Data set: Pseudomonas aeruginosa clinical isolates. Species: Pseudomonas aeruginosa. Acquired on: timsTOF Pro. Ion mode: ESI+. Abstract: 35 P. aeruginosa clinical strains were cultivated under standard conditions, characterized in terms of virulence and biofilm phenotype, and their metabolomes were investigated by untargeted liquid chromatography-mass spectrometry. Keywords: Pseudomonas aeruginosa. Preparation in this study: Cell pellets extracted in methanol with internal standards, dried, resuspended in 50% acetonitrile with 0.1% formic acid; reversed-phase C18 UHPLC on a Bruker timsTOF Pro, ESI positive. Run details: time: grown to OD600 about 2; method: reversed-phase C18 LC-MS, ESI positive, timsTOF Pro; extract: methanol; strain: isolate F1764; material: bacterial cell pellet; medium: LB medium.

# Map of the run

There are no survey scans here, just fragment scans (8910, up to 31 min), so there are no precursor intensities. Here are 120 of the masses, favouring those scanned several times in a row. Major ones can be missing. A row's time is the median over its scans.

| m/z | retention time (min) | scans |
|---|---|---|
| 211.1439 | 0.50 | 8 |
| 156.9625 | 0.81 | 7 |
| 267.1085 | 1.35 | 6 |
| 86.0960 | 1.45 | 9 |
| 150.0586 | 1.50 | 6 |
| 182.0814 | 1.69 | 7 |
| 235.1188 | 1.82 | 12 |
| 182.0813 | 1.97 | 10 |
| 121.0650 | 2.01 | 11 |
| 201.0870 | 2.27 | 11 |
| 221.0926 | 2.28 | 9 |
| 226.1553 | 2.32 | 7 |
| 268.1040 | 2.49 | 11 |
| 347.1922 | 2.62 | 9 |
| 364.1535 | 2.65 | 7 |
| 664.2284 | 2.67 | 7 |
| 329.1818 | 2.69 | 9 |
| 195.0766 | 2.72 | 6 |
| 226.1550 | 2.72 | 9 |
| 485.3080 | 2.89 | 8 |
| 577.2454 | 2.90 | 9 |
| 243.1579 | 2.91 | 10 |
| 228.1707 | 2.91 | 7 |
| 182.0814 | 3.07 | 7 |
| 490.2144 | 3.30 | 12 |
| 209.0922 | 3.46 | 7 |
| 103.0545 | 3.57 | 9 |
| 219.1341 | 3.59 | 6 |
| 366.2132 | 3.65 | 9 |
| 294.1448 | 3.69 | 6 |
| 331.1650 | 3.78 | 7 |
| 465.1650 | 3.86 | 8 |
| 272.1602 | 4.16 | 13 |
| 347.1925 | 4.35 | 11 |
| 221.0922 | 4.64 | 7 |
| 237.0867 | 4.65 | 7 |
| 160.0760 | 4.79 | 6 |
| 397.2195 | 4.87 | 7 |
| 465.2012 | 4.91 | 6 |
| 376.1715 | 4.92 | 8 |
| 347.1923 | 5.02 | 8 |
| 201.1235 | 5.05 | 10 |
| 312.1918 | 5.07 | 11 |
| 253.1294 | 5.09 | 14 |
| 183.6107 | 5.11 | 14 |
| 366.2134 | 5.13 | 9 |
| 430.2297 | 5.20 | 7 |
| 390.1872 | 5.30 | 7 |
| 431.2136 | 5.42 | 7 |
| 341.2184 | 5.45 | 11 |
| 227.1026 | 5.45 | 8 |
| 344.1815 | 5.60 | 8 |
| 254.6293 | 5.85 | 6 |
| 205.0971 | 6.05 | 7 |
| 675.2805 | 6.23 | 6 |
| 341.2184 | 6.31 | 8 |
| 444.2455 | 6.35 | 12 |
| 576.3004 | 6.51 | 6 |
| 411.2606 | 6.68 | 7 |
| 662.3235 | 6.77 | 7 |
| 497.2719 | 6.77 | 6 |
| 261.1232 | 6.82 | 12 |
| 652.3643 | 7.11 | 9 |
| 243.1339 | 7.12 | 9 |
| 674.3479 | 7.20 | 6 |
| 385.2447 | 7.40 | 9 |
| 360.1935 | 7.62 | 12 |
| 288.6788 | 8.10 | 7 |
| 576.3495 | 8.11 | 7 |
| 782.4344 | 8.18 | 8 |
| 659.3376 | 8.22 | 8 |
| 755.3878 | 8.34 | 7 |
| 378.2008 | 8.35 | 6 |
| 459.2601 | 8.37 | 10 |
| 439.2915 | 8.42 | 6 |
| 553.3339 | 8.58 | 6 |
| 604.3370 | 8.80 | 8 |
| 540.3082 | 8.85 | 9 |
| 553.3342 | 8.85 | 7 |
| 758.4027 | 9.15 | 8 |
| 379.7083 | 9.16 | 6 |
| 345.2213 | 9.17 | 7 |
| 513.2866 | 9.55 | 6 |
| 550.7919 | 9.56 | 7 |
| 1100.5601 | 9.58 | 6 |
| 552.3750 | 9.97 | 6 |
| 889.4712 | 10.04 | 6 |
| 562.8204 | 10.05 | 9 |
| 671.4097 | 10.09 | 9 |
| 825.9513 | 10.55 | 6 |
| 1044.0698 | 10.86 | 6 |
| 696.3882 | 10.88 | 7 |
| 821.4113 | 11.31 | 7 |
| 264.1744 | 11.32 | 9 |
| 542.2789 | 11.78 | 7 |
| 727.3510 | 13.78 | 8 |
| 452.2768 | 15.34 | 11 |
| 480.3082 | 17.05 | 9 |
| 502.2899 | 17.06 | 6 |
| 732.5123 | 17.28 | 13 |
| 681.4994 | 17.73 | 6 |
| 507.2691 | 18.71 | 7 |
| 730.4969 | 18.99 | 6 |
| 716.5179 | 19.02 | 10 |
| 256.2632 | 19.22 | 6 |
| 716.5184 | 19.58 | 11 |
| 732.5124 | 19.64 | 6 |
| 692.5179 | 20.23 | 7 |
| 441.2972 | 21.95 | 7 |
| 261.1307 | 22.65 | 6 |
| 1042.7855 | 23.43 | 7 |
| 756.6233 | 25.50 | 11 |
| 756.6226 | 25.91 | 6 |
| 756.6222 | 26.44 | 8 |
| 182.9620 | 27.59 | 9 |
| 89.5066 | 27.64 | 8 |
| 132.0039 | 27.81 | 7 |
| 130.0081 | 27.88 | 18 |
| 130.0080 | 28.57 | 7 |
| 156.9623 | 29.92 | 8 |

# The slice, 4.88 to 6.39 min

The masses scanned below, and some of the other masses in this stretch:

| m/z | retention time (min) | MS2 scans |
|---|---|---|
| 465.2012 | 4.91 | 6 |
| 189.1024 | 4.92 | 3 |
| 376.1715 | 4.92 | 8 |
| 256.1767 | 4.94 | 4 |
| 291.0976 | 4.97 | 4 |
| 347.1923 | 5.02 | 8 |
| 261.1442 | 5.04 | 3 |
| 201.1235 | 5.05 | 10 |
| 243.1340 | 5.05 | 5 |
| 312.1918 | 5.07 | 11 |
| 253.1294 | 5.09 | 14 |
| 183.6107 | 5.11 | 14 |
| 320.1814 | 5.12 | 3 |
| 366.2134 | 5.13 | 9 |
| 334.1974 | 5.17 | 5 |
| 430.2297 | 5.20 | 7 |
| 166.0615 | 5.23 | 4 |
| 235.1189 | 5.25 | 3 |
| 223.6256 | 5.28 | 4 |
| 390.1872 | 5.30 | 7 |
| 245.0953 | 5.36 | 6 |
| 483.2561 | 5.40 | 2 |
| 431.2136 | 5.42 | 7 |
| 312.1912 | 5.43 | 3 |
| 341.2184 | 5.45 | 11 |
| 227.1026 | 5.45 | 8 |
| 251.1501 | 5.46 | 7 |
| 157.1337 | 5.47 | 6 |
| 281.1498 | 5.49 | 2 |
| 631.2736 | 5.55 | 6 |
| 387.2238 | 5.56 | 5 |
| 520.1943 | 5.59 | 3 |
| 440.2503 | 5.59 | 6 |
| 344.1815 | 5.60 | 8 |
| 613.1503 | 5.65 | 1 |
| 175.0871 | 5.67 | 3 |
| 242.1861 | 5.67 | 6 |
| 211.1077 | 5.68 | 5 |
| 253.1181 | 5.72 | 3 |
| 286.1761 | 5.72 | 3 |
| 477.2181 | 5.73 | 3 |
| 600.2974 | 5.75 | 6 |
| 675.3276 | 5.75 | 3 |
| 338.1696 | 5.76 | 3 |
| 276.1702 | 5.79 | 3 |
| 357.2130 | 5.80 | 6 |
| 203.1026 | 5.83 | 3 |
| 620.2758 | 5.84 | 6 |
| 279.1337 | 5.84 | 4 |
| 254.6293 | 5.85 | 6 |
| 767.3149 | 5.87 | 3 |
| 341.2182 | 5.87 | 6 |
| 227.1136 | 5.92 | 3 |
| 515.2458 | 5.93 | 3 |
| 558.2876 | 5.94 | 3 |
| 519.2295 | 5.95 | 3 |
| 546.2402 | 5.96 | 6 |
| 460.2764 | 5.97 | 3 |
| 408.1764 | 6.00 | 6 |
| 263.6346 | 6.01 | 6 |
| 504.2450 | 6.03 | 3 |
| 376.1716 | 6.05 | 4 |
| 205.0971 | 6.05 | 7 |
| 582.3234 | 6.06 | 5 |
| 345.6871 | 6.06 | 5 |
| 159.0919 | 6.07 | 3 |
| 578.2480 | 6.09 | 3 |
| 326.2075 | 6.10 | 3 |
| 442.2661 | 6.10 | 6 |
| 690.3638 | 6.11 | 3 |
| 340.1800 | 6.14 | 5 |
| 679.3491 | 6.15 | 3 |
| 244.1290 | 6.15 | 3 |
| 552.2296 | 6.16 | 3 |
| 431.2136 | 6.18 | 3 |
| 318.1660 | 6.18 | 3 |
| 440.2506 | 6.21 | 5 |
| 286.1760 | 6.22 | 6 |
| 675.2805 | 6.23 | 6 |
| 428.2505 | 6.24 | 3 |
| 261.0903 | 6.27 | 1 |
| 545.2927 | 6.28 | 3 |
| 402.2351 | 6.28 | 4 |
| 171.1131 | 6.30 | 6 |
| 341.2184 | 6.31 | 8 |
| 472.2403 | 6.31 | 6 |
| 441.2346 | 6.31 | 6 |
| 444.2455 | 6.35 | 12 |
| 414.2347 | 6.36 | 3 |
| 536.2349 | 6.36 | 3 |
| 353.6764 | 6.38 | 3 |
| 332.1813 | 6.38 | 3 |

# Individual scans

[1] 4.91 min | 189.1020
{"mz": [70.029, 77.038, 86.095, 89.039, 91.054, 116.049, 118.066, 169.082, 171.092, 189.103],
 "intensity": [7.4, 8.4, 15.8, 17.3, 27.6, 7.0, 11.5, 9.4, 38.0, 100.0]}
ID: Likely formula C11H12N2O ([M+H]+, ion C11H13N2O+). Estimated probability 0.97. Likely class: Azoles.
Assigned peaks: 70.029 C3H4NO+; 77.038 C6H5+; 89.039 C7H5+; 91.054 C7H7+ (C4H6N2O lost); 116.049 C8H6N+ (C3H7NO lost); 118.066 C8H8N+ (C3H5NO lost); 171.092 C11H11N2+ (H2O lost); 189.103 C11H13N2O+ (precursor)

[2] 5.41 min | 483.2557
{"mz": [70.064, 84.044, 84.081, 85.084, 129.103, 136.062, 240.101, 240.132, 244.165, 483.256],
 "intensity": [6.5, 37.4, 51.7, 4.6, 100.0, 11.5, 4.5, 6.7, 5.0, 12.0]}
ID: Likely formula C21H34N6O7 ([M+H]+, ion C21H35N6O7+). Estimated probability 0.94.
Assigned peaks: 70.064 C4H8N+; 84.044 C4H6NO+; 84.081 C5H10N+; 129.103 C6H13N2O+; 136.062 C5H6N5+; 244.165 C11H22N3O3+; 483.256 C21H35N6O7+ (precursor)
Candidates for C21H34N6O7 [M+H]+, with the chance of each: NCCCCC(NC(=O)C(CCC(N)=O)NC(=O)C1CCC(=O)N1)C(=O)N1CCCC1C(=O)O (in silico) (0.20); none of these (0.80)

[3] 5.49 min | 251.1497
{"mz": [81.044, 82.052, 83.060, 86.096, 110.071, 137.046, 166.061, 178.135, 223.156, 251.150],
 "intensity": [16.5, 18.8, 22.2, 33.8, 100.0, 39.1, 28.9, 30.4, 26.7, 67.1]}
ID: Composition C12H19N4O2+; not identified further. Estimated probability 1.00. Likely class: Carboxylic acids and derivatives.
Assigned peaks: 81.044 C4H5N2+; 83.060 C4H7N2+; 86.096 C5H12N+; 110.071 C5H8N3+; 137.046 C5H5N4O+; 166.061 C7H8N3O2+ (C5H11N lost); 178.135 C10H16N3+ (C2H3NO2 lost); 223.156 C11H19N4O+ (CO lost); 251.150 C12H19N4O2+ (precursor)

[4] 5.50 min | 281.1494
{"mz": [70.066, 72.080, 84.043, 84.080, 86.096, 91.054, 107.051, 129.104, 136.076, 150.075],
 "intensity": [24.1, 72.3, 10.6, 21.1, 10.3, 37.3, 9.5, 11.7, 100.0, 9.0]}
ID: Likely formula C14H20N2O4 ([M+H]+, ion C14H21N2O4+). Estimated probability 0.97. Likely class: Carboxylic acids and derivatives.
Assigned peaks: 70.066 C4H8N+; 72.080 C4H10N+; 84.080 C5H10N+; 86.096 C5H12N+; 91.054 C7H7+; 136.076 C8H10NO+
Candidates for C14H20N2O4 [M+H]+, with the chance of each: Val-Tyr, CC(C)C(N)C(=O)NC(Cc1ccc(O)cc1)C(=O)O (0.15); Tyrosyl-Valine, CC(C)C(NC(=O)C(N)Cc1ccc(O)cc1)C(=O)O (0.12); CCCC(N)C(=O)NC(Cc1ccc(O)cc1)C(=O)O (0.05); none of these (0.68)

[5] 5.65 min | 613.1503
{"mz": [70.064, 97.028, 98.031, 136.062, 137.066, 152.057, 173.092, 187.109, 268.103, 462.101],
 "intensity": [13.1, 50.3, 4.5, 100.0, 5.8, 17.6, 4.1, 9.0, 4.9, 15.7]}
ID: Likely formula C20H25N10O11P ([M+H]+, ion C20H26N10O11P+). Estimated probability 0.92.
Assigned peaks: 70.064 C4H8N+; 97.028 C5H5O2+; 136.062 C5H6N5+; 152.057 C5H6N5O+
Candidates for C20H25N10O11P [M+H]+, with the chance of each: Nc1nc2c(ncn2C2OC(CO)C(OP(=O)(O)OCC3OC(n4cnc5c(N)ncnc54)C(O)C3O)C2O)c(=O)[nH]1 (0.14); Nc1nc2c(ncn2C2OC(CO)C(O)C2OP(=O)(O)OCC2OC(n3cnc4c(N)ncnc43)C(O)C2O)c(=O)[nH]1 (0.10); Nc1nc2c(ncn2C2OC(COP(=O)(O)OC3C(CO)OC(n4cnc5c(N)ncnc54)C3O)C(O)C2O)c(=O)[nH]1 (0.08); none of these (0.68)

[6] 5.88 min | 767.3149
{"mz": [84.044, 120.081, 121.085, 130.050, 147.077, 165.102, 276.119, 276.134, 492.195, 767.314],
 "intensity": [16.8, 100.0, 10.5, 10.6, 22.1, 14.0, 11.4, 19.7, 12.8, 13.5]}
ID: Likely formula C32H46N8O14 ([M+H]+, ion C32H47N8O14+). A better scan would help confirm this. Estimated probability 0.72.
Assigned peaks: 84.044 C4H6NO+; 120.081 C8H10N+; 130.050 C5H8NO3+; 147.077 C5H11N2O3+; 165.102 C9H13N2O+; 276.134 C14H18N3O3+; 767.314 C32H47N8O14+ (precursor)
Candidates for C32H46N8O14 [M+H]+, with the chance of each: NC(=O)CCC(NC(=O)C(CCC(=O)O)NC(=O)C(CCC(=O)O)NC(=O)C(CO)NC(=O)C(CCC(N)=O)NC(=O)C(N)Cc1ccccc1)C(=O)O (0.35); none of these (0.65)

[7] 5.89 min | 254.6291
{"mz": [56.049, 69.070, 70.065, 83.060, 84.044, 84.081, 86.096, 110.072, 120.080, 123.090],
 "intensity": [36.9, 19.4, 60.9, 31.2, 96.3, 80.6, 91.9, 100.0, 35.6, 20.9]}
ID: Unassigned.

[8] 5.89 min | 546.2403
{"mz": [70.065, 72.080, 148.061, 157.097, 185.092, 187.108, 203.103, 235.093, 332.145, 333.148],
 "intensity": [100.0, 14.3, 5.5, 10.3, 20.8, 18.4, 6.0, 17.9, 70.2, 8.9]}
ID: Likely formula C22H35N5O11 ([M+H]+, ion C22H36N5O11+). A better scan would help confirm this. Estimated probability 0.92.
Assigned peaks: 70.065 C4H8N+; 72.080 C4H10N+; 148.061 C5H10NO4+; 157.097 C7H13N2O2+; 185.092 C8H13N2O3+; 187.108 C8H15N2O3+; 203.103 C8H15N2O4+; 235.093 C8H15N2O6+; 332.145 C13H22N3O7+
Candidates for C22H35N5O11 [M+H]+, with the chance of each: CC(C)C(NC(=O)C(N)CC(=O)O)C(=O)N1CCCC1C(=O)NC(CO)C(=O)NC(CCC(=O)O)C(=O)O (in silico) (0.19); none of these (0.81)

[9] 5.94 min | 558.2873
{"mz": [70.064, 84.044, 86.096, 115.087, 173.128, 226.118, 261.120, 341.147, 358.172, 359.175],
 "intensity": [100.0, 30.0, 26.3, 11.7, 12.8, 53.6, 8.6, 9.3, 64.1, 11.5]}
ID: Likely formula C23H39N7O9 ([M+H]+, ion C23H40N7O9+). Estimated probability 0.99.
Assigned peaks: 70.064 C4H8N+; 84.044 C4H6NO+; 86.096 C5H12N+; 115.087 C5H11N2O+; 173.128 C8H17N2O2+; 226.118 C10H16N3O3+; 261.120 C9H17N4O5+; 341.147 C14H21N4O6+; 358.172 C14H24N5O6+
Candidates for C23H39N7O9 [M+H]+, with the chance of each: CC(C)CC(NC(=O)C(N)CO)C(=O)N1CCCC1C(=O)NC(CCC(N)=O)C(=O)NC(CC(N)=O)C(=O)O (0.11); CCC(C)C(NC(=O)C(N)CO)C(=O)N1CCCC1C(=O)NC(CCC(N)=O)C(=O)NC(CC(N)=O)C(=O)O (in silico) (0.03); none of these (0.86)

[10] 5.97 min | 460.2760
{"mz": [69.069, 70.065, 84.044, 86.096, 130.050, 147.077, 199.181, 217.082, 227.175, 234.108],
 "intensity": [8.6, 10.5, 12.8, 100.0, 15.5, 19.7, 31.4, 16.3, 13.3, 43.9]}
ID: Composition C20H38N5O7+; not identified further. Estimated probability 1.00. Likely class: Polypeptides.
Assigned peaks: 69.069 C5H9+; 70.065 C4H8N+; 84.044 C4H6NO+; 86.096 C5H12N+; 130.050 C5H8NO3+; 147.077 C5H11N2O3+; 199.181 C11H23N2O+; 217.082 C8H13N2O5+; 227.175 C12H23N2O2+; 234.108 C8H16N3O5+

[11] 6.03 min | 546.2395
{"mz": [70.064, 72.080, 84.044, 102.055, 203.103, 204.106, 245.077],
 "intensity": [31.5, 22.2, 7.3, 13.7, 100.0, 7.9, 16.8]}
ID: Composition C22H36N5O11+; not identified further. Estimated probability 1.00.
Assigned peaks: 70.064 C4H8N+; 72.080 C4H10N+; 84.044 C4H6NO+; 102.055 C4H8NO2+; 203.103 C8H15N2O4+; 245.077 C9H13N2O6+

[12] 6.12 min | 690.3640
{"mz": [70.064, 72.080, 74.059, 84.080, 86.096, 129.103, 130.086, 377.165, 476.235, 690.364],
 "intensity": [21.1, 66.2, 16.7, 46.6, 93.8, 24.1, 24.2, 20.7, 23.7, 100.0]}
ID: Likely formula C29H51N7O12 ([M+H]+, ion C29H52N7O12+). Estimated probability 0.92.
Assigned peaks: 70.064 C4H8N+; 72.080 C4H10N+; 74.059 C3H8NO+; 84.080 C5H10N+; 86.096 C5H12N+; 129.103 C6H13N2O+; 130.086 C6H12NO2+; 476.235 C19H34N5O9+; 690.364 C29H52N7O12+ (precursor)

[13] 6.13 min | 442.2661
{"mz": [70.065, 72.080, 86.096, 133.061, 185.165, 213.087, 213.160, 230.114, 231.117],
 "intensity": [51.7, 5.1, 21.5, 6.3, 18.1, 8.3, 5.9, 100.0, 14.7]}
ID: Likely formula C20H35N5O6 ([M+H]+, ion C20H36N5O6+). Estimated probability 0.99.
Assigned peaks: 70.065 C4H8N+; 72.080 C4H10N+; 86.096 C5H12N+; 133.061 C4H9N2O3+; 185.165 C10H21N2O+; 213.087 C9H13N2O4+; 213.160 C11H21N2O2+; 230.114 C9H16N3O4+
Candidates for C20H35N5O6 [M+H]+, with the chance of each: CC(C)CC(N)C(=O)NC(C(=O)N1CCCC1C(=O)NC(CC(N)=O)C(=O)O)C(C)C (in silico) (0.07); CCC(C)C(N)C(=O)NC(C(=O)N1CCCC1C(=O)NC(CC(N)=O)C(=O)O)C(C)C (in silico) (0.04); none of these (0.89)

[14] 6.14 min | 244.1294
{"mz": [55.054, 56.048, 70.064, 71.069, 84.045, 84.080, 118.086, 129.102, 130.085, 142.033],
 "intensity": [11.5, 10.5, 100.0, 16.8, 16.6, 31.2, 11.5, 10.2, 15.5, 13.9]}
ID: Best ion formula, uncertain: C10H18N3O4+. Estimated probability 0.73.
Assigned peaks: 55.054 C4H7+; 70.064 C4H8N+; 84.045 C4H6NO+; 84.080 C5H10N+; 118.086 C5H12NO2+; 129.102 C6H13N2O+

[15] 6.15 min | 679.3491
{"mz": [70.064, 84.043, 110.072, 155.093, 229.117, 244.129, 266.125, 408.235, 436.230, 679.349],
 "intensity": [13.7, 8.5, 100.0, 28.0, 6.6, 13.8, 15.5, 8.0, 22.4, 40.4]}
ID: Likely formula C29H46N10O9 ([M+H]+, ion C29H47N10O9+). Estimated probability 0.93. Likely class: Polypeptides.
Assigned peaks: 70.064 C4H8N+; 110.072 C5H8N3+; 155.093 C6H11N4O+; 229.117 C10H17N2O4+; 244.129 C10H18N3O4+; 679.349 C29H47N10O9+ (precursor)
Candidates for C29H46N10O9 [M+H]+, with the chance of each: CC(C)CC(NC(=O)CNC(=O)C(CCC(N)=O)NC(=O)C(N)Cc1cnc[nH]1)C(=O)N1CCCC1C(=O)NC(CCC(N)=O)C(=O)O (0.23); CCC(C)C(NC(=O)CNC(=O)C(CCC(N)=O)NC(=O)C(N)Cc1cnc[nH]1)C(=O)N1CCCC1C(=O)NC(CCC(N)=O)C(=O)O (in silico) (0.07); none of these (0.70)

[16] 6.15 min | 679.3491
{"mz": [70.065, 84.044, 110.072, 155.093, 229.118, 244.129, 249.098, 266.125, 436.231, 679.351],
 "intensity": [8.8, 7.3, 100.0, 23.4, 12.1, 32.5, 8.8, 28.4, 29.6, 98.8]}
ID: Likely formula C29H46N10O9 ([M+H]+, ion C29H47N10O9+). Estimated probability 0.93. Likely class: Polypeptides.
Assigned peaks: 70.065 C4H8N+; 84.044 C4H6NO+; 110.072 C5H8N3+; 155.093 C6H11N4O+; 229.118 C10H17N2O4+; 679.351 C29H47N10O9+ (precursor)
Candidates for C29H46N10O9 [M+H]+, with the chance of each: CC(C)CC(NC(=O)CNC(=O)C(CCC(N)=O)NC(=O)C(N)Cc1cnc[nH]1)C(=O)N1CCCC1C(=O)NC(CCC(N)=O)C(=O)O (0.23); CCC(C)C(NC(=O)CNC(=O)C(CCC(N)=O)NC(=O)C(N)Cc1cnc[nH]1)C(=O)N1CCCC1C(=O)NC(CCC(N)=O)C(=O)O (in silico) (0.07); none of these (0.70)

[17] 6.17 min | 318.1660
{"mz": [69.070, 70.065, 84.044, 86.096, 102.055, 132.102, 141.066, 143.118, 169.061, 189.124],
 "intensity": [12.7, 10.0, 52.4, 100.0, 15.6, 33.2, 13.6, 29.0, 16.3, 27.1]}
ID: Likely formula C13H23N3O6 ([M+H]+, ion C13H24N3O6+). Estimated probability 0.96. Likely class: Carboxylic acids and derivatives.
Assigned peaks: 69.070 C5H9+; 70.065 C4H8N+; 84.044 C4H6NO+; 86.096 C5H12N+; 102.055 C4H8NO2+; 132.102 C6H14NO2+; 141.066 C6H9N2O2+; 143.118 C7H15N2O+; 169.061 C7H9N2O3+; 189.124 C8H17N2O3+
Candidates for C13H23N3O6 [M+H]+, with the chance of each: Glu-Gly-Leu, CC(C)CC(NC(=O)CNC(=O)C(N)CCC(=O)O)C(=O)O (0.16); Glu-Gly-Ile, CCC(C)C(NC(=O)CNC(=O)C(N)CCC(=O)O)C(=O)O (0.08); none of these (0.76)

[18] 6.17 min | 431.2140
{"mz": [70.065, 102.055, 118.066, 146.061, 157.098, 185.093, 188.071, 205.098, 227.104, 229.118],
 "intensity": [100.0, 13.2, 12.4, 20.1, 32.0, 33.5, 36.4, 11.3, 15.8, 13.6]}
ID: Likely formula C18H30N4O8 ([M+H]+, ion C18H31N4O8+). Estimated probability 0.99.
Assigned peaks: 70.065 C4H8N+; 102.055 C4H8NO2+; 118.066 C8H8N+; 146.061 C9H8NO+; 157.098 C7H13N2O2+; 185.093 C8H13N2O3+; 188.071 C11H10NO2+; 205.098 C11H13N2O2+; 227.104 C10H15N2O4+; 229.118 C10H17N2O4+
Candidates for C18H30N4O8 [M+H]+, with the chance of each: CC(C)C(NC(=O)C(CCC(=O)O)NC(=O)C1CCCN1C(=O)C(N)CO)C(=O)O (in silico) (0.18); none of these (0.82)

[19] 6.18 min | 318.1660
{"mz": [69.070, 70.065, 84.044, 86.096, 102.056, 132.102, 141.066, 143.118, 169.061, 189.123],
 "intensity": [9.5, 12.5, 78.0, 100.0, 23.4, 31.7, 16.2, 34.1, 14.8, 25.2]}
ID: Likely formula C13H23N3O6 ([M+H]+, ion C13H24N3O6+). Estimated probability 0.96.
Assigned peaks: 69.070 C5H9+; 70.065 C4H8N+; 84.044 C4H6NO+; 86.096 C5H12N+; 102.056 C4H8NO2+; 132.102 C6H14NO2+; 141.066 C6H9N2O2+; 143.118 C7H15N2O+; 169.061 C7H9N2O3+; 189.123 C8H17N2O3+
Candidates for C13H23N3O6 [M+H]+, with the chance of each: Glu-Gly-Leu, CC(C)CC(NC(=O)CNC(=O)C(N)CCC(=O)O)C(=O)O (0.16); Glu-Gly-Ile, CCC(C)C(NC(=O)CNC(=O)C(N)CCC(=O)O)C(=O)O (0.08); none of these (0.76)

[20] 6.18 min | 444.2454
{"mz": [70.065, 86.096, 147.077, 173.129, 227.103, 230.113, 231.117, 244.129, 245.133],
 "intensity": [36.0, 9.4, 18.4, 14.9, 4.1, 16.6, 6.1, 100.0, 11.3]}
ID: Likely formula C19H33N5O7 ([M+H]+, ion C19H34N5O7+). Estimated probability 0.96.
Assigned peaks: 70.065 C4H8N+; 86.096 C5H12N+; 147.077 C5H11N2O3+; 173.129 C8H17N2O2+; 227.103 C10H15N2O4+; 230.113 C9H16N3O4+; 244.129 C10H18N3O4+
Candidates for C19H33N5O7 [M+H]+, with the chance of each: CCC(C)C(NC(=O)C(N)CO)C(=O)N1CCCC1C(=O)NC(CCC(N)=O)C(=O)O (in silico) (0.13); CC(C)CC(NC(=O)C(N)CO)C(=O)N1CCCC1C(=O)NC(CCC(N)=O)C(=O)O (in silico) (0.06); none of these (0.81)

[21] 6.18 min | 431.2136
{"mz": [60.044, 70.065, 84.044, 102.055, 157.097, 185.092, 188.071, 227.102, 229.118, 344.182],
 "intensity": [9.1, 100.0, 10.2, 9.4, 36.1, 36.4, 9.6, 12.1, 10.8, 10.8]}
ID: Likely formula C18H30N4O8 ([M+H]+, ion C18H31N4O8+). Estimated probability 0.99.
Assigned peaks: 60.044 C2H6NO+; 70.065 C4H8N+; 84.044 C4H6NO+; 102.055 C4H8NO2+; 157.097 C7H13N2O2+; 185.092 C8H13N2O3+; 188.071 C11H10NO2+; 227.102 C10H15N2O4+; 229.118 C10H17N2O4+; 344.182 C15H26N3O6+ (C3H5NO2 lost)
Candidates for C18H30N4O8 [M+H]+, with the chance of each: CC(C)C(NC(=O)C(CCC(=O)O)NC(=O)C1CCCN1C(=O)C(N)CO)C(=O)O (in silico) (0.18); none of these (0.82)

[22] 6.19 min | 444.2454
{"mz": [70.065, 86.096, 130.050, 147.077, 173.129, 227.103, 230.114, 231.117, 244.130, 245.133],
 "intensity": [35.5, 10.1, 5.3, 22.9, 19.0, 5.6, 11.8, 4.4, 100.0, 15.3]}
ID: Likely formula C19H33N5O7 ([M+H]+, ion C19H34N5O7+). Estimated probability 0.97.
Assigned peaks: 70.065 C4H8N+; 86.096 C5H12N+; 130.050 C5H8NO3+; 147.077 C5H11N2O3+; 173.129 C8H17N2O2+; 227.103 C10H15N2O4+; 230.114 C9H16N3O4+; 244.130 C10H18N3O4+
Candidates for C19H33N5O7 [M+H]+, with the chance of each: CCC(C)C(NC(=O)C(N)CO)C(=O)N1CCCC1C(=O)NC(CCC(N)=O)C(=O)O (in silico) (0.13); CC(C)CC(NC(=O)C(N)CO)C(=O)N1CCCC1C(=O)NC(CCC(N)=O)C(=O)O (in silico) (0.06); none of these (0.81)

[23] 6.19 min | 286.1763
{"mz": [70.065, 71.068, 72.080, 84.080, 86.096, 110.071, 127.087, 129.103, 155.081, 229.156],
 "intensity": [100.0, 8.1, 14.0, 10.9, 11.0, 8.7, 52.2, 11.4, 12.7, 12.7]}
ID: Likely formula C13H23N3O4 ([M+H]+, ion C13H24N3O4+). Estimated probability 0.97.
Assigned peaks: 70.065 C4H8N+; 72.080 C4H10N+; 84.080 C5H10N+; 86.096 C5H12N+; 110.071 C5H8N3+; 127.087 C6H11N2O+; 129.103 C6H13N2O+; 155.081 C7H11N2O2+; 229.156 C11H21N2O3+ (C2H3NO lost)
Candidates for C13H23N3O4 [M+H]+, with the chance of each: Gly-Pro-Ile, CCC(C)C(NC(=O)C1CCCN1C(=O)CN)C(=O)O (0.15); Gly-Pro-Leu, CC(C)CC(NC(=O)C1CCCN1C(=O)CN)C(=O)O (0.10); none of these (0.75)

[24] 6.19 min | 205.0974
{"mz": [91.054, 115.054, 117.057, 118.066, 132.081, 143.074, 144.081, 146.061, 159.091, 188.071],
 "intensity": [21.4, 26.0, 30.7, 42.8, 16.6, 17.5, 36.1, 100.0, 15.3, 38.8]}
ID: Putatively Tryptophan (C11H12N2O2, [M+H]+): c1cccc2c(CC(N)C(=O)O)c[nH]c12.
Assigned peaks: 91.054 C7H7+; 115.054 C9H7+ (C2H6N2O2 lost); 117.057 C8H7N+•; 118.066 C8H8N+ (C3H5NO2 lost); 132.081 C9H10N+ (C2H3NO2 lost); 143.074 C10H9N+•; 144.081 C10H10N+ (CH3NO2 lost); 146.061 C9H8NO+ (C2H5NO lost); 159.091 C10H11N2+ tryptophan immonium; 188.071 C11H10NO2+ (NH3 lost)

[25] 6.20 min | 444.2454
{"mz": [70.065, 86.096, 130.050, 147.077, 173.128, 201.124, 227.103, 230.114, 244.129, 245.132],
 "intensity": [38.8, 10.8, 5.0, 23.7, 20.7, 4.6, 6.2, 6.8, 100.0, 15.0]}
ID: Likely formula C19H33N5O7 ([M+H]+, ion C19H34N5O7+). Estimated probability 0.97.
Assigned peaks: 70.065 C4H8N+; 86.096 C5H12N+; 130.050 C5H8NO3+; 147.077 C5H11N2O3+; 173.128 C8H17N2O2+; 201.124 C9H17N2O3+; 227.103 C10H15N2O4+; 230.114 C9H16N3O4+; 244.129 C10H18N3O4+
Candidates for C19H33N5O7 [M+H]+, with the chance of each: CCC(C)C(NC(=O)C(N)CO)C(=O)N1CCCC1C(=O)NC(CCC(N)=O)C(=O)O (in silico) (0.13); CC(C)CC(NC(=O)C(N)CO)C(=O)N1CCCC1C(=O)NC(CCC(N)=O)C(=O)O (in silico) (0.06); none of these (0.81)

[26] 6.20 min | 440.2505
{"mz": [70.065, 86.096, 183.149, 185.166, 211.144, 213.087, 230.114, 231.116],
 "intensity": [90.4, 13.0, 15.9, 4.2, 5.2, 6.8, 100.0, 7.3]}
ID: Likely formula C20H33N5O6 ([M+H]+, ion C20H34N5O6+). Estimated probability 1.00. Likely class: Polypeptides.
Assigned peaks: 70.065 C4H8N+; 86.096 C5H12N+; 183.149 C10H19N2O+; 211.144 C11H19N2O2+; 213.087 C9H13N2O4+; 230.114 C9H16N3O4+
Candidates for C20H33N5O6 [M+H]+, with the chance of each: CCC(C)C(NC(=O)C1CCCN1)C(=O)N1CCCC1C(=O)NC(CC(N)=O)C(=O)O (in silico) (0.16); none of these (0.84)

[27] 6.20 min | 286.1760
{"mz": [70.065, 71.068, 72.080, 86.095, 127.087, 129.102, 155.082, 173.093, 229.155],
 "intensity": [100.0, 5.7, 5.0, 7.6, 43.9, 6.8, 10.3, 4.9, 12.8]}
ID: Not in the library, but it fragments like diprotin A (CCC(C)C(N)C(=O)N1CCCC1C(=O)NC(C(=O)O)C(C)CC) offset by -56.0626 = -C4H8. (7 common, 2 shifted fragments) Likely C13H23N3O4, observed as [M+H]+. The link is tentative.
Assigned peaks: 70.065 C4H8N+; 72.080 C4H10N+; 127.087 C6H11N2O+; 129.102 C6H13N2O+; 155.082 C7H11N2O2+; 229.155 C11H21N2O3+ (C2H3NO lost)

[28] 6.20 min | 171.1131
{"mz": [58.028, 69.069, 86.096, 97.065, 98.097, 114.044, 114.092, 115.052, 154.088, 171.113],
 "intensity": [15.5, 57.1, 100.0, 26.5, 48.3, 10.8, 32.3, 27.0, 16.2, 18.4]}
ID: Likely formula C8H14N2O2 ([M+H]+, ion C8H15N2O2+). Estimated probability 0.93.
Assigned peaks: 58.028 C2H4NO+; 69.069 C5H9+; 86.096 C5H12N+ (C3H3NO2 lost); 97.065 C6H9O+ (C2H6N2O lost); 98.097 C6H12N+ (C2H3NO2 lost); 114.092 C6H12NO+ (C2H3NO lost); 171.113 C8H15N2O2+ (precursor)

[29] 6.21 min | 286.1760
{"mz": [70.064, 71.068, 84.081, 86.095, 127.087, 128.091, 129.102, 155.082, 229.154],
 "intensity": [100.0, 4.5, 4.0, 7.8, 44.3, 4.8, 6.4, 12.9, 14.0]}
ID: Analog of diprotin A (CCC(C)C(N)C(=O)N1CCCC1C(=O)NC(C(=O)O)C(C)CC); mass difference -56.0626, -C4H8. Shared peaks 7, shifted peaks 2. Ion C13H24N3O4+, neutral C13H23N3O4. The formula is firmer than the structure.
Assigned peaks: 70.064 C4H8N+; 84.081 C5H10N+; 127.087 C6H11N2O+; 129.102 C6H13N2O+; 155.082 C7H11N2O2+; 229.154 C11H21N2O3+ (C2H3NO lost)

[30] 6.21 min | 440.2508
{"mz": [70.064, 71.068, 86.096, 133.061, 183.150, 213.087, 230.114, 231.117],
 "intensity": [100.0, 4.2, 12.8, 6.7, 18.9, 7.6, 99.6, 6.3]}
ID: Likely formula C20H33N5O6 ([M+H]+, ion C20H34N5O6+). Estimated probability 1.00. Likely class: Polypeptides.
Assigned peaks: 70.064 C4H8N+; 86.096 C5H12N+; 133.061 C4H9N2O3+; 183.150 C10H19N2O+; 213.087 C9H13N2O4+; 230.114 C9H16N3O4+
Candidates for C20H33N5O6 [M+H]+, with the chance of each: CCC(C)C(NC(=O)C1CCCN1)C(=O)N1CCCC1C(=O)NC(CC(N)=O)C(=O)O (in silico) (0.16); none of these (0.84)

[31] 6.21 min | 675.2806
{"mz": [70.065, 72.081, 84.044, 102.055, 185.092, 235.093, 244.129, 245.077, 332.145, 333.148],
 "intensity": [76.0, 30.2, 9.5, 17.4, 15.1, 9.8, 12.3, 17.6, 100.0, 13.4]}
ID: Composition C27H43N6O14+; not identified further. Estimated probability 0.92.
Assigned peaks: 70.065 C4H8N+; 72.081 C4H10N+; 84.044 C4H6NO+; 102.055 C4H8NO2+; 185.092 C8H13N2O3+; 244.129 C10H18N3O4+; 245.077 C9H13N2O6+

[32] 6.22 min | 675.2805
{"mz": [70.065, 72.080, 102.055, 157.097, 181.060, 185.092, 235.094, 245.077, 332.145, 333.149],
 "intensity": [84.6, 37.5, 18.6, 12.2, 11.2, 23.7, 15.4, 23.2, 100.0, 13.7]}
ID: Likely formula C27H42N6O14 ([M+H]+, ion C27H43N6O14+). Estimated probability 0.90.
Assigned peaks: 70.065 C4H8N+; 72.080 C4H10N+; 102.055 C4H8NO2+; 157.097 C7H13N2O2+; 181.060 C8H9N2O3+; 185.092 C8H13N2O3+; 245.077 C9H13N2O6+
Candidates for C27H42N6O14 [M+H]+, with the chance of each: CC(C)C(NC(=O)C(CC(=O)O)NC(=O)C(N)CCC(=O)O)C(=O)N1CCCC1C(=O)NC(CO)C(=O)NC(CCC(=O)O)C(=O)O (in silico) (0.10); none of these (0.90)

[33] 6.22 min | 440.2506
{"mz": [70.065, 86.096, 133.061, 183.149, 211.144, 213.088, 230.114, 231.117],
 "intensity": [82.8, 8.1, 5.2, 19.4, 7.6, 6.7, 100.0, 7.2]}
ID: Likely formula C20H33N5O6 ([M+H]+, ion C20H34N5O6+). Estimated probability 1.00.
Assigned peaks: 70.065 C4H8N+; 86.096 C5H12N+; 133.061 C4H9N2O3+; 183.149 C10H19N2O+; 211.144 C11H19N2O2+; 213.088 C9H13N2O4+; 230.114 C9H16N3O4+
Candidates for C20H33N5O6 [M+H]+, with the chance of each: CCC(C)C(NC(=O)C1CCCN1)C(=O)N1CCCC1C(=O)NC(CC(N)=O)C(=O)O (in silico) (0.16); none of these (0.84)

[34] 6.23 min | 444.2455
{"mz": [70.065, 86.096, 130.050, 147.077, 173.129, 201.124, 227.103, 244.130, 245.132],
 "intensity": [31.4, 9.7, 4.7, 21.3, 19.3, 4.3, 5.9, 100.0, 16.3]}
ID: Likely formula C19H33N5O7 ([M+H]+, ion C19H34N5O7+). Estimated probability 0.98.
Assigned peaks: 70.065 C4H8N+; 86.096 C5H12N+; 130.050 C5H8NO3+; 147.077 C5H11N2O3+; 173.129 C8H17N2O2+; 201.124 C9H17N2O3+; 227.103 C10H15N2O4+; 244.130 C10H18N3O4+
Candidates for C19H33N5O7 [M+H]+, with the chance of each: CCC(C)C(NC(=O)C(N)CO)C(=O)N1CCCC1C(=O)NC(CCC(N)=O)C(=O)O (in silico) (0.13); CC(C)CC(NC(=O)C(N)CO)C(=O)N1CCCC1C(=O)NC(CCC(N)=O)C(=O)O (in silico) (0.06); none of these (0.81)

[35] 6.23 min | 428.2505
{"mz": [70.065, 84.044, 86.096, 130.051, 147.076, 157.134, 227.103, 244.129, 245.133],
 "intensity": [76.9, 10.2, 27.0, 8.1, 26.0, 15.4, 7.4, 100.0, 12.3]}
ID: Likely formula C19H33N5O6 ([M+H]+, ion C19H34N5O6+). Estimated probability 0.99.
Assigned peaks: 70.065 C4H8N+; 84.044 C4H6NO+; 86.096 C5H12N+; 130.051 C5H8NO3+; 147.076 C5H11N2O3+; 157.134 C8H17N2O+; 227.103 C10H15N2O4+; 244.129 C10H18N3O4+
Candidates for C19H33N5O6 [M+H]+, with the chance of each: CCC(C)C(NC(=O)C(C)N)C(=O)N1CCCC1C(=O)NC(CCC(N)=O)C(=O)O (in silico) (0.10); CC(C)CC(NC(=O)C(C)N)C(=O)N1CCCC1C(=O)NC(CCC(N)=O)C(=O)O (in silico) (0.07); none of these (0.83)

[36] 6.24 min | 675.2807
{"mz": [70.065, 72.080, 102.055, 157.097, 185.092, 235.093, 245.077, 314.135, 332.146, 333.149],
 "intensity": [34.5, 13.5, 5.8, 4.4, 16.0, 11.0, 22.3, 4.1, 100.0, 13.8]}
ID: Composition C27H43N6O14+; not identified further. Estimated probability 0.99. Likely class: Polypeptides.
Assigned peaks: 70.065 C4H8N+; 72.080 C4H10N+; 102.055 C4H8NO2+; 157.097 C7H13N2O2+; 185.092 C8H13N2O3+; 314.135 C13H20N3O6+; 332.146 C13H22N3O7+

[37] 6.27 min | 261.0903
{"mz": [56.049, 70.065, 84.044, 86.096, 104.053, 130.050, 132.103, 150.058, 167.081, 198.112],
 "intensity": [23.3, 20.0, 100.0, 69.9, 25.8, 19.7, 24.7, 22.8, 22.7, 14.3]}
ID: Best ion formula, uncertain: C10H17N2O4S+. Estimated probability 0.82. Likely class: Carboxylic acids and derivatives.
Assigned peaks: 56.049 C3H6N+; 70.065 C4H8N+; 84.044 C4H6NO+; 86.096 C5H12N+; 104.053 C4H10NS+; 130.050 C5H8NO3+; 132.103 C6H14NO2+; 150.058 C5H12NO2S+; 167.081 C8H11N2O2+ (C2H6O2S lost); 198.112 C10H16NO3+ (HNOS lost)

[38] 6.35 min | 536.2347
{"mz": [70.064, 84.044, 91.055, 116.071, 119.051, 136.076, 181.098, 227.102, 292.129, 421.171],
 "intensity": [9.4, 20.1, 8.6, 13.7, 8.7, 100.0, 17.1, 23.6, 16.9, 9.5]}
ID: Likely formula C24H33N5O9 ([M+H]+, ion C24H34N5O9+). Estimated probability 0.97.
Assigned peaks: 70.064 C4H8N+; 84.044 C4H6NO+; 91.055 C7H7+; 116.071 C5H10NO2+; 136.076 C8H10NO+; 181.098 C9H13N2O2+; 227.102 C10H15N2O4+; 292.129 C14H18N3O4+; 421.171 C19H25N4O7+
Candidates for C24H33N5O9 [M+H]+, with the chance of each: NC(=O)CCC(NC(=O)C(N)Cc1ccc(O)cc1)C(=O)NC(CCC(=O)O)C(=O)N1CCCC1C(=O)O (in silico) (0.23); none of these (0.77)

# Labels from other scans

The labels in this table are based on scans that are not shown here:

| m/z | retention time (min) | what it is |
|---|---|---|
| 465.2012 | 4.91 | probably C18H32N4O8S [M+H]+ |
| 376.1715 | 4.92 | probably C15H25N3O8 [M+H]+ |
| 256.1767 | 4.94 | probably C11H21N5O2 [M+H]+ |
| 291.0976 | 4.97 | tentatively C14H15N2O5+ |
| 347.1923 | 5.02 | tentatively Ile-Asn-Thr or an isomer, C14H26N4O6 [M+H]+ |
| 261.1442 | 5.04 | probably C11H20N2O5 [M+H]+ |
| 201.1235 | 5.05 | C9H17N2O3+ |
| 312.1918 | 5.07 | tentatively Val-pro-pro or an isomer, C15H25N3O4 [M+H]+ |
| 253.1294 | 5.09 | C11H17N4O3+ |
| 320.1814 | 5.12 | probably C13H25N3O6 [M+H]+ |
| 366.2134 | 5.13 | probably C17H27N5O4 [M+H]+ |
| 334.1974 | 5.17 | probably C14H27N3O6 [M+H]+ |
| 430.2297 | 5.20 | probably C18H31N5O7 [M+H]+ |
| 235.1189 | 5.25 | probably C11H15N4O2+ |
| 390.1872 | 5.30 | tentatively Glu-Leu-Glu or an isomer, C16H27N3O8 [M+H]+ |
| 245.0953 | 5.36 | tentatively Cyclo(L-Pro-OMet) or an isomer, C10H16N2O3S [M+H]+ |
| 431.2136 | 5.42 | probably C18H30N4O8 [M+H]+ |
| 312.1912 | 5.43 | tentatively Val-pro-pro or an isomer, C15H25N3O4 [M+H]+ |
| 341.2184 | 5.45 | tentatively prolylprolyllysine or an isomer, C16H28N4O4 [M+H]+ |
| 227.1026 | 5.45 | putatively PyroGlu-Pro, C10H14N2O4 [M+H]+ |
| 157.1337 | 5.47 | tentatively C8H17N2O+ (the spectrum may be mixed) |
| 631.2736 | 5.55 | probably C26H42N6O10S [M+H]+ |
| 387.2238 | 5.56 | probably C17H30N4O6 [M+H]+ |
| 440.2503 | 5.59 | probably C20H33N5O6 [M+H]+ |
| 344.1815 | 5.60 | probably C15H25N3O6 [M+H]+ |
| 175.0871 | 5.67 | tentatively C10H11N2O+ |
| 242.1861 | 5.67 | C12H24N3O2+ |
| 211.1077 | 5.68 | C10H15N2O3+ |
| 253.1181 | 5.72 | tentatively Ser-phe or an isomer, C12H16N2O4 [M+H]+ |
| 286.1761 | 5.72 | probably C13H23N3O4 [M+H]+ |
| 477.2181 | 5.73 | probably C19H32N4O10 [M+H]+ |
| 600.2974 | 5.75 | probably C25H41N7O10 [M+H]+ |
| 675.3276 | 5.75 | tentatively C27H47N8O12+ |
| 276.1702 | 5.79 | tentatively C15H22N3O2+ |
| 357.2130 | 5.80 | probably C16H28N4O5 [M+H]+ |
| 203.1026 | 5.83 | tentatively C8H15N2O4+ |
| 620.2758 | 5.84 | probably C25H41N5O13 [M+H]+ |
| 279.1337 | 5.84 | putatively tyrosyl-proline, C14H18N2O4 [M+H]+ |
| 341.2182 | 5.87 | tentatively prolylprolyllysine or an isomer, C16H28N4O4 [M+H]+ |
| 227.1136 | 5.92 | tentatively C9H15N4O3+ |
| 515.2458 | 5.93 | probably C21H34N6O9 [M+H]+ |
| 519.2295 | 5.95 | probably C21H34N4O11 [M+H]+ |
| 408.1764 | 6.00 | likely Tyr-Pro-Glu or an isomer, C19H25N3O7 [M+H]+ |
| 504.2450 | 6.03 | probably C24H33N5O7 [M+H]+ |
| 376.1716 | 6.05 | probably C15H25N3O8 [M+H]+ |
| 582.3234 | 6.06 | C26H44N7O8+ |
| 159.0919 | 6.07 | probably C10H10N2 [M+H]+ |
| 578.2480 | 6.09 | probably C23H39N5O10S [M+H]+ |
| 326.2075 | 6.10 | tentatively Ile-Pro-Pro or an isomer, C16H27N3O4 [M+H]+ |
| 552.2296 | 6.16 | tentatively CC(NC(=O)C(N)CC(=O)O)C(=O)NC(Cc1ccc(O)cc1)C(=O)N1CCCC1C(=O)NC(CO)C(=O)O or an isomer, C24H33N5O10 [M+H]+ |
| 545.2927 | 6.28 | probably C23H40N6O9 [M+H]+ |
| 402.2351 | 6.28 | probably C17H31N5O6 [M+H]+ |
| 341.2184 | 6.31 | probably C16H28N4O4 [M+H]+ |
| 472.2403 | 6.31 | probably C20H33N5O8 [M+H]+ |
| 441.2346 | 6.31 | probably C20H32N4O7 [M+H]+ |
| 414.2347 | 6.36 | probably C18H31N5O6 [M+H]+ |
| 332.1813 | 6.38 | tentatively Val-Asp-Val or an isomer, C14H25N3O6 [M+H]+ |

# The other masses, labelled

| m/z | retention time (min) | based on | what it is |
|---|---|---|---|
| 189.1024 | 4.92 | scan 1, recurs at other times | probably C11H12N2O [M+H]+ (perhaps background, or a peak's tail) |
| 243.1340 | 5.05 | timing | probably [M+H-H2O]+ of the molecule that gives 261.1442 (C11H20N2O5) |
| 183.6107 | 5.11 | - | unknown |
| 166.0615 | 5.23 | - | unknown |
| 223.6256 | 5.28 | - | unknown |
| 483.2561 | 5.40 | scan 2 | probably C21H34N6O7 [M+H]+ |
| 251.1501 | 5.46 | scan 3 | C12H19N4O2+ |
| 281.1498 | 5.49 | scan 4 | probably C14H20N2O4 [M+H]+ |
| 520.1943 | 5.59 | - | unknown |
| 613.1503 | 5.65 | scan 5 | probably C20H25N10O11P [M+H]+ |
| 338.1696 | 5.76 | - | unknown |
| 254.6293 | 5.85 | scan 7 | unknown |
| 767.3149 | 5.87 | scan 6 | probably C32H46N8O14 [M+H]+ |
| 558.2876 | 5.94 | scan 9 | probably C23H39N7O9 [M+H]+ |
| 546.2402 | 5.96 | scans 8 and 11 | probably C22H35N5O11 [M+H]+ |
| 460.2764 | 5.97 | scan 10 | C20H38N5O7+ |
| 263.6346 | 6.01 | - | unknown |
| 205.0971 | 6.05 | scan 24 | putatively Tryptophan, C11H12N2O2 [M+H]+ |
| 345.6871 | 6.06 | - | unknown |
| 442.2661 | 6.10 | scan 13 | probably C20H35N5O6 [M+H]+ |
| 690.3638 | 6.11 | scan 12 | probably C29H51N7O12 [M+H]+ |
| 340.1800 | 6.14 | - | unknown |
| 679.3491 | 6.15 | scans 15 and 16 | probably C29H46N10O9 [M+H]+ |
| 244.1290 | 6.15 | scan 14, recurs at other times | tentatively C10H18N3O4+ (perhaps background, or a peak's tail) |
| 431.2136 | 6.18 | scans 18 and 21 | probably C18H30N4O8 [M+H]+ |
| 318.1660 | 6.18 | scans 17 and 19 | probably C13H23N3O6 [M+H]+ |
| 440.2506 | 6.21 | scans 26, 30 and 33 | probably C20H33N5O6 [M+H]+ |
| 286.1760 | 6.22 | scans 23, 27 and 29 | probably C13H23N3O4 [M+H]+ |
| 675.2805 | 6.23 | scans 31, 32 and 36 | probably C27H42N6O14 [M+H]+ |
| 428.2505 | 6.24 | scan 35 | probably C19H33N5O6 [M+H]+ |
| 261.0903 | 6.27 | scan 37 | tentatively C10H17N2O4S+ |
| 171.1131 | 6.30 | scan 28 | probably C8H14N2O2 [M+H]+ |
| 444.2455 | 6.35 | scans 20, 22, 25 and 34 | probably C19H33N5O7 [M+H]+ |
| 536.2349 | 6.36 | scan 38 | probably C24H33N5O9 [M+H]+ |
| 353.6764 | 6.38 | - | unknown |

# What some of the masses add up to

- At 5.04 min, 2 masses probably come from one molecule, C11H20N2O5: 261.1442 [M+H]+ and 243.1340 [M+H-H2O]+.